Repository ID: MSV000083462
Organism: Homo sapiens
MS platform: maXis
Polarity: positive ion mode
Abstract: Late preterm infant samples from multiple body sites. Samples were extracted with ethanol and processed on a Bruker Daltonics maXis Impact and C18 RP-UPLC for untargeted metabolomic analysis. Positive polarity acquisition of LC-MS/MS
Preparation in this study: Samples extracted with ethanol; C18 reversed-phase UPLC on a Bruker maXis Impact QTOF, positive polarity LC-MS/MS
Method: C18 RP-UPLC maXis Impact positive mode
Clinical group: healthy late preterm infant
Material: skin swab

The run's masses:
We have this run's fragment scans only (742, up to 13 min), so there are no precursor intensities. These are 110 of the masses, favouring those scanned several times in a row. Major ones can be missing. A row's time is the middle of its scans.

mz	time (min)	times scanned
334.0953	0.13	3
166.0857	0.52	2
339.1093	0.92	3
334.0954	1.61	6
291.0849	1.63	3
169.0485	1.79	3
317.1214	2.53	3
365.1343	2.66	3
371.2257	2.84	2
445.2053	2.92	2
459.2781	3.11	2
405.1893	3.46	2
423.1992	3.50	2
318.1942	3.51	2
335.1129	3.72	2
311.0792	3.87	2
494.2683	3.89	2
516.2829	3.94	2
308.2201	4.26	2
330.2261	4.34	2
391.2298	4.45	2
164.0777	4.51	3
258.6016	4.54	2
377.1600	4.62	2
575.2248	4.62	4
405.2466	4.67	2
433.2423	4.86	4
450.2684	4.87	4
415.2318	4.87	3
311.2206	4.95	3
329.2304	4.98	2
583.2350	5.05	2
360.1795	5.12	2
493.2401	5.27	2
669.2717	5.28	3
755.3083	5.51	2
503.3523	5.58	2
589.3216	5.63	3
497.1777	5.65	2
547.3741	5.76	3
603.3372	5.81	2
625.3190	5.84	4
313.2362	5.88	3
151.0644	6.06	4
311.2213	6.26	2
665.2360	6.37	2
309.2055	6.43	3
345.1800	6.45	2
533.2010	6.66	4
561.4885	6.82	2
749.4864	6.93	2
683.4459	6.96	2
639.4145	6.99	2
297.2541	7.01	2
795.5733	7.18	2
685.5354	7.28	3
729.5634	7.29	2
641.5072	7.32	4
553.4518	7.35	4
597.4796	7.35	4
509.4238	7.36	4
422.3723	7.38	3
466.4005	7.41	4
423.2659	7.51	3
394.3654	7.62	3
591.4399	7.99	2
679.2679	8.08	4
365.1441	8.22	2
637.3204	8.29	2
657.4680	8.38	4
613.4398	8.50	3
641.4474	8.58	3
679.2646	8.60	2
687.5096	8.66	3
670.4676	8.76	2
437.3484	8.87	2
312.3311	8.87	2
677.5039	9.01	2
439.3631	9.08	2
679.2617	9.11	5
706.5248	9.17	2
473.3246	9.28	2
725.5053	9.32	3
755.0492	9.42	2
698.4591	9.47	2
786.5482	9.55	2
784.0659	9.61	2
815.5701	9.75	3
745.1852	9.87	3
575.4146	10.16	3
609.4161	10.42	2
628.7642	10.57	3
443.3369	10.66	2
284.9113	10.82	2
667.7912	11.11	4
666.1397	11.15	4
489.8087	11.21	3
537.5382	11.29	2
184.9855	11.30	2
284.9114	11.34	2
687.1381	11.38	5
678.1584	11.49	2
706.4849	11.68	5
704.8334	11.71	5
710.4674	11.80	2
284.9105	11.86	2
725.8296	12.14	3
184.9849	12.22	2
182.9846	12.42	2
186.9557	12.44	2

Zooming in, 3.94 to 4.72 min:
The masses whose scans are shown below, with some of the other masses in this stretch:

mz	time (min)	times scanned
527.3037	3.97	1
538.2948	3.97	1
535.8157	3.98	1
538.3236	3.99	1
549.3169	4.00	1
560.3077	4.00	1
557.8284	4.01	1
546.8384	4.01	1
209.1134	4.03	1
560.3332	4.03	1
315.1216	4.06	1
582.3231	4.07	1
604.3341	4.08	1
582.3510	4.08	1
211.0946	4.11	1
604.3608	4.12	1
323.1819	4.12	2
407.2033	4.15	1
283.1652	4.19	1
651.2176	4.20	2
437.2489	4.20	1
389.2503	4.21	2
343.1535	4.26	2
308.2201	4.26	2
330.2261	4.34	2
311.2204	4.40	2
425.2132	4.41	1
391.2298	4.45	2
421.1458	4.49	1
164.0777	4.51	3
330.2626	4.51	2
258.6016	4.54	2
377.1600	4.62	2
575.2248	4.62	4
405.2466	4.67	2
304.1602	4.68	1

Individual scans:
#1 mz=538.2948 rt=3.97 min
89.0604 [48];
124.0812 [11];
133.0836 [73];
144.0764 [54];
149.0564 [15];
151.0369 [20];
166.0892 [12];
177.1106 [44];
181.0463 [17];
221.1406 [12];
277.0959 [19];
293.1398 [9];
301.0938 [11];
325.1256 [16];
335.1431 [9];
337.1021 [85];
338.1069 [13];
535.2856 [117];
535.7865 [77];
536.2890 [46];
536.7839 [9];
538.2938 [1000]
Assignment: Small ions: 89.0604 C4H9O2+.

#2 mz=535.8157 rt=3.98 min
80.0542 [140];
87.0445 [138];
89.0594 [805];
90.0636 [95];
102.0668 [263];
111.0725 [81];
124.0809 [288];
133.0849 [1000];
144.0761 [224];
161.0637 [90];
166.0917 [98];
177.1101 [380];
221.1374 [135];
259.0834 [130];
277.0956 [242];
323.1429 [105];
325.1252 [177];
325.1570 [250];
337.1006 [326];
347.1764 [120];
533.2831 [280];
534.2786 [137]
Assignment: Small ions: 89.0594 C4H9O2+, 87.0445 C4H7O2+.

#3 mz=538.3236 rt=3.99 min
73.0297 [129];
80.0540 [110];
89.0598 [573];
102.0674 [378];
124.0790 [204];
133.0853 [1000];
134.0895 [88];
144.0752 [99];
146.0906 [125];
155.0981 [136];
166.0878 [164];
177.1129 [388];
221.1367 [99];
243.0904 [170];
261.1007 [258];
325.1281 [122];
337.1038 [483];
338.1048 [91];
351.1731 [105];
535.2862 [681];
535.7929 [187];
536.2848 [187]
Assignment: Small ions: 144.0752 C5H10N3O2+, 89.0598 C4H9O2+, 73.0297 C3H5O2+.

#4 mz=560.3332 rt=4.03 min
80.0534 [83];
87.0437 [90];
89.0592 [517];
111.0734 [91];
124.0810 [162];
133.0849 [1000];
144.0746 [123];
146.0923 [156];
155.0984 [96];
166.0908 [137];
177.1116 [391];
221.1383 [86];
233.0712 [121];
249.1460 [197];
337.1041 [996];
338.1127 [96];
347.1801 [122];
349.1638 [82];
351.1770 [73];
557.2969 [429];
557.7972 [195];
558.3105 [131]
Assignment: Small ions: 89.0592 C4H9O2+, 87.0437 C4H7O2+.

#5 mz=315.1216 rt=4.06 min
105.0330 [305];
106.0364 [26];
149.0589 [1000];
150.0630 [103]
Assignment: [M+H]+ of C18H18O5, probably Diethylene glycol dibenzoate, O=C(OCCOCCOC(=O)c1ccccc1)c1ccccc1. A better scan would help confirm this.
Peak assignments: 149.0589: C9H9O2+; 105.0330: C7H5O+ benzoyl
Ranked candidates for C18H18O5 [M+H]+: Diethylene glycol dibenzoate, O=C(OCCOCCOC(=O)c1ccccc1)c1ccccc1 (0.84); other (0.16)

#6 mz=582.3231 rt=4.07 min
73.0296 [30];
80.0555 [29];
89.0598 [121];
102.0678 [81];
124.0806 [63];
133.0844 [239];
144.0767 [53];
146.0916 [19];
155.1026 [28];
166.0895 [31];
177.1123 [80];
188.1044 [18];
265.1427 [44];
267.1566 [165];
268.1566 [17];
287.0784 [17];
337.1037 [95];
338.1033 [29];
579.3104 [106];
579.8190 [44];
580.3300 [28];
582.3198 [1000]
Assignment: Small ions: 89.0598 C4H9O2+, 73.0296 C3H5O2+.

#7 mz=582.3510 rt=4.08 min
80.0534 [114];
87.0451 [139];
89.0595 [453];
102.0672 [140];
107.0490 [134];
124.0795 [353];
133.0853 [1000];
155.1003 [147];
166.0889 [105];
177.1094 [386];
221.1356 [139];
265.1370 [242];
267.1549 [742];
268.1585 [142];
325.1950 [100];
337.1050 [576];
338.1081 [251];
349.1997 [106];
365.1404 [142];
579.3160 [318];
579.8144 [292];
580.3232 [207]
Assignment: Best ion formula, uncertain: C38H48NO4+. Another ion of the same compound would help confirm this.

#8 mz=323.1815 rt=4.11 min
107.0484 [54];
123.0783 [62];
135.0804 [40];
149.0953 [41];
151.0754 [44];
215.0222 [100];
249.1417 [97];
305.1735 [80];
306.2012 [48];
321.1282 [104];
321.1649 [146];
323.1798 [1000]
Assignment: Composition C16H28NaO5+; not identified further. A better scan would help confirm this.

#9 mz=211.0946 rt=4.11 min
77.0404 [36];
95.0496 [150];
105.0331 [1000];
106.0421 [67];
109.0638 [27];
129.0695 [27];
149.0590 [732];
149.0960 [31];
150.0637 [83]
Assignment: [M+H]+ of C11H14O4, probably 2-(2-Hydroxyethoxy)ethyl benzoate, O=C(OCCOCCO)c1ccccc1. Class: Benzene and substituted derivatives.
Peak assignments: 149.0590: C9H9O2+ (C2H6O2 lost); 105.0331: C7H5O+ benzoyl; 95.0496: C6H7O+
Ranked candidates for C11H14O4 [M+H]+: 2-(2-Hydroxyethoxy)ethyl benzoate, O=C(OCCOCCO)c1ccccc1 (0.75); other (0.25)

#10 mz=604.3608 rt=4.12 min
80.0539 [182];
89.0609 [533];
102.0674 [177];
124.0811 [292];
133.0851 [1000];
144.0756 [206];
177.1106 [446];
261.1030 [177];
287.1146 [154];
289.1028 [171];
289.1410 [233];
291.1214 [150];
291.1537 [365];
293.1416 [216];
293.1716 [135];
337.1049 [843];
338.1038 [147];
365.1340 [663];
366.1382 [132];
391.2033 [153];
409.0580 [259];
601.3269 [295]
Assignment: Small ions: 89.0609 C4H9O2+.

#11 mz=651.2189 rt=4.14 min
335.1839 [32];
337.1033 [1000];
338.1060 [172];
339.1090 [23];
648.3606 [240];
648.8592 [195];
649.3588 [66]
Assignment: Best ion formula, uncertain: C36H36NaO10+.

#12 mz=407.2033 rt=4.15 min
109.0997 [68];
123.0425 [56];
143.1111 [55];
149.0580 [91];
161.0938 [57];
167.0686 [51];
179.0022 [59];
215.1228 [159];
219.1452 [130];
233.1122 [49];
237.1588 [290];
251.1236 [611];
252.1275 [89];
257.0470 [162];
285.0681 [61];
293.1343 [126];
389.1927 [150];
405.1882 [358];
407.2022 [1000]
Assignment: Ion C20H32NaO7+, likely [M+Na]+ of C20H32O7; structure open.

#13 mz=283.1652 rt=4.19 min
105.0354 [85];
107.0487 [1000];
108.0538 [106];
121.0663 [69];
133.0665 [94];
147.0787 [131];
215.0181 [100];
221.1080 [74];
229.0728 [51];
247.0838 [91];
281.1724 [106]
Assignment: Ranked ion formulas (unconfirmed): C14H23N2O4+ 0.20.

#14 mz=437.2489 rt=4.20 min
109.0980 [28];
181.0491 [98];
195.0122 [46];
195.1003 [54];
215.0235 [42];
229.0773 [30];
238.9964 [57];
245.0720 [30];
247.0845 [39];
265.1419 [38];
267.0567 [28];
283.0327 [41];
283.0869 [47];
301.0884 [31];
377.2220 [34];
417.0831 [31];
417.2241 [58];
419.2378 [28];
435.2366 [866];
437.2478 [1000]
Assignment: Best ion formula, uncertain: C22H38NaO7+. A better scan would help confirm this.

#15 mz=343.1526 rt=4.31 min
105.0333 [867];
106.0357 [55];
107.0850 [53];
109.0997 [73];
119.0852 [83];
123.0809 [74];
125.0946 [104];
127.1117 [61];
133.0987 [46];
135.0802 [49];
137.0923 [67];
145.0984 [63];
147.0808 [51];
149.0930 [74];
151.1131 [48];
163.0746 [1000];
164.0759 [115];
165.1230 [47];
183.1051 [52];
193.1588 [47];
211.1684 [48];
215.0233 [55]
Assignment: Ion C20H23O5+, likely [M+H]+ of C20H22O5; structure open.
Peak assignments: 163.0746: C10H11O2+; 151.1131: C10H15O+; 147.0808: C10H11O+; 135.0802: C9H11O+; 127.1117: C8H15O+; 125.0946: C8H13O+; 123.0809: C8H11O+; 119.0852: C9H11+; 109.0997: C8H13+; 107.0850: C8H11+; 105.0333: C7H5O+

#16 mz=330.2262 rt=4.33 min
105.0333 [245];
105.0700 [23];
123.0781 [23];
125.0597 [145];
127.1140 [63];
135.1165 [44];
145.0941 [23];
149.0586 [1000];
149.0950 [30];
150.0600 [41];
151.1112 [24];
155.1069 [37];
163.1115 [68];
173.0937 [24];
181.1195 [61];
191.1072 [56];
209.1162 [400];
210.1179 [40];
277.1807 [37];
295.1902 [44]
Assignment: Ion C17H32NO5+, likely [M+NH4]+ of C17H28O5; structure open. A better scan would help confirm this.
Peak assignments: 295.1902: C17H27O4+ (H2O + NH3 lost); 163.1115: C11H15O+; 149.0586: C9H9O2+; 135.1165: C10H15+; 125.0597: C7H9O2+; 105.0333: C7H5O+

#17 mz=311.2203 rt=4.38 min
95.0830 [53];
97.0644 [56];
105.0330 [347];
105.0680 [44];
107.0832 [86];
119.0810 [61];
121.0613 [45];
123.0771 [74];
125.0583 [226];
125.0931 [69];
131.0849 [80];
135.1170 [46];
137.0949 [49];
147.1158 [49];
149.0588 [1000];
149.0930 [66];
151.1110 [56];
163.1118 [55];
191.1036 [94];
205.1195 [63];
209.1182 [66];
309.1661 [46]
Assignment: Composition C18H31O4+; not identified further. A better scan would help confirm this.
Peak assignments: 209.1182: C12H17O3+; 163.1118: C11H15O+; 151.1110: C10H15O+; 149.0588: C9H9O2+; 147.1158: C11H15+; 137.0949: C9H13O+; 135.1170: C10H15+; 131.0849: C10H11+; 125.0583: C7H9O2+; 105.0330: C7H5O+; 97.0644: C6H9O+

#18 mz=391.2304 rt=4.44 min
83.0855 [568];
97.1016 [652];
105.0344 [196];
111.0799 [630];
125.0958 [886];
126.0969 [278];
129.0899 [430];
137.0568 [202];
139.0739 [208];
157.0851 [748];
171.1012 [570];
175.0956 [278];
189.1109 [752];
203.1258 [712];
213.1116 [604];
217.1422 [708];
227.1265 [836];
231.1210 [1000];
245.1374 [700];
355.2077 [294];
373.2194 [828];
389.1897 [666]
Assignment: Best ion formula, uncertain: C19H35O8+.
Peak assignments: 373.2194: C19H33O7+ (H2O lost); 245.1374: C12H21O5+; 231.1210: C11H19O5+; 227.1265: C12H19O4+; 217.1422: C11H21O4+; 213.1116: C11H17O4+; 203.1258: C10H19O4+; 189.1109: C9H17O4+; 175.0956: C8H15O4+; 171.1012: C9H15O3+; 157.0851: C8H13O3+; 139.0739: C8H11O2+; 129.0899: C7H13O2+; 125.0958: C8H13O+; 111.0799: C7H11O+; 105.0344: C7H5O+; 97.1016: C7H13+; 83.0855: C6H11+

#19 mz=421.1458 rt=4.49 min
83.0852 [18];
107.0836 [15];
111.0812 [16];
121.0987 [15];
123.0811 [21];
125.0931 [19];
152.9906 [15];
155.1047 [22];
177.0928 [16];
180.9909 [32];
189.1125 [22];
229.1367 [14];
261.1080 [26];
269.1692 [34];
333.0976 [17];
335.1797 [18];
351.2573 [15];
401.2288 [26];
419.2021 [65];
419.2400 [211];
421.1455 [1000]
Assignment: Best ion formula, uncertain: C19H26NaO9+. A better scan would help confirm this.

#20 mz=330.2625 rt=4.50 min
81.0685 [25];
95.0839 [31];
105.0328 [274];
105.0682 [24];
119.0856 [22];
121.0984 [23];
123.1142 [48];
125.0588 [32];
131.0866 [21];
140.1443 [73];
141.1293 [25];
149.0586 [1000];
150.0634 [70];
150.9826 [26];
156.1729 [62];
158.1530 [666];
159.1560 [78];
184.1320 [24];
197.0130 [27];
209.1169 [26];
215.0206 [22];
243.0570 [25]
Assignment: Ion C18H36NO4+, likely [M+H]+ of C18H35NO4; structure open. A better scan would help confirm this.
Peak assignments: 158.1530: C9H20NO+; 149.0586: C9H9O2+; 140.1443: C9H18N+; 105.0328: C7H5O+

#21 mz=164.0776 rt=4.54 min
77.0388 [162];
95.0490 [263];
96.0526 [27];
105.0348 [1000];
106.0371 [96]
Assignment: Composition C10H11O2+; not identified further. What was isolated is the M+1 isotope of that ion.

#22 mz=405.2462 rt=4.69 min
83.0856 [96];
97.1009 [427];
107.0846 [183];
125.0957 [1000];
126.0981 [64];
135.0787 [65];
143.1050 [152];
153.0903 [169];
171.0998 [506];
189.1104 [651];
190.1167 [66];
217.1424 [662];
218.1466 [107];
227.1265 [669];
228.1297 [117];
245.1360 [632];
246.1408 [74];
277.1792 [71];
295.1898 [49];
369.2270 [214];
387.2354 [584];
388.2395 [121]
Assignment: Best ion formula, uncertain: C20H37O8+.
Peak assignments: 387.2354: C20H35O7+ (H2O lost); 369.2270: C20H33O6+ (2 H2O lost); 295.1898: C17H27O4+; 277.1792: C17H25O3+; 245.1360: C12H21O5+; 227.1265: C12H19O4+; 217.1424: C11H21O4+; 189.1104: C9H17O4+; 153.0903: C9H13O2+; 125.0957: C8H13O+; 107.0846: C8H11+; 97.1009: C7H13+; 83.0856: C6H11+

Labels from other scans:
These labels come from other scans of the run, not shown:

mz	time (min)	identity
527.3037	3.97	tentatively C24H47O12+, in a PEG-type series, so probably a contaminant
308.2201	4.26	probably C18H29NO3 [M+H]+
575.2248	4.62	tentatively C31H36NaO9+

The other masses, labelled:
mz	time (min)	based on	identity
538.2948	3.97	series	probably an ethoxylated polymer, in a series with steps of C2H4O
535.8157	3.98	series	probably an ethoxylated polymer, in a series with steps of C2H4O
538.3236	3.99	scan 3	no label
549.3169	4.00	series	probably an ethoxylated polymer, in a series with steps of C2H4O
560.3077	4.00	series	probably an ethoxylated polymer, in a series with steps of C2H4O
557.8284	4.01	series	probably an ethoxylated polymer, in a series with steps of C2H4O
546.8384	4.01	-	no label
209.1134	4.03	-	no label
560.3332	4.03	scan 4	no label
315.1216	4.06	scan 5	likely Diethylene glycol dibenzoate, C18H18O5 [M+H]+, usually a lab contaminant
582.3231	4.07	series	probably an ethoxylated polymer, in a series with steps of C2H4O
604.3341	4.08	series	probably an ethoxylated polymer, in a series with steps of C2H4O
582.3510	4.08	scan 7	tentatively C38H48NO4+
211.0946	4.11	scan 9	likely 2-(2-Hydroxyethoxy)ethyl benzoate, C11H14O4 [M+H]+, usually a lab contaminant
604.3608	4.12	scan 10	no label
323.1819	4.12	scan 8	probably C16H28NaO5+
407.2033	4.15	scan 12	probably C20H32O7 [M+Na]+
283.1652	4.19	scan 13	no label
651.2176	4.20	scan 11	tentatively C36H36NaO10+
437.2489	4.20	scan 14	tentatively C22H38NaO7+
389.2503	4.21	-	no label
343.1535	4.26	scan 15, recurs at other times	probably C20H22O5 [M+H]+ (perhaps background, or a peak's tail)
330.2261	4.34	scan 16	probably C17H28O5 [M+NH4]+
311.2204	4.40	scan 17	probably C18H31O4+
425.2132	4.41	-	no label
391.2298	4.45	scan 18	tentatively C19H35O8+
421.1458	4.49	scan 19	tentatively C19H26NaO9+
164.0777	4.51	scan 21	perhaps an isotope peak of C10H11O2+
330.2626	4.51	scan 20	probably C18H35NO4 [M+H]+
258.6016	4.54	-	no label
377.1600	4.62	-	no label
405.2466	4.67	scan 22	tentatively C20H37O8+
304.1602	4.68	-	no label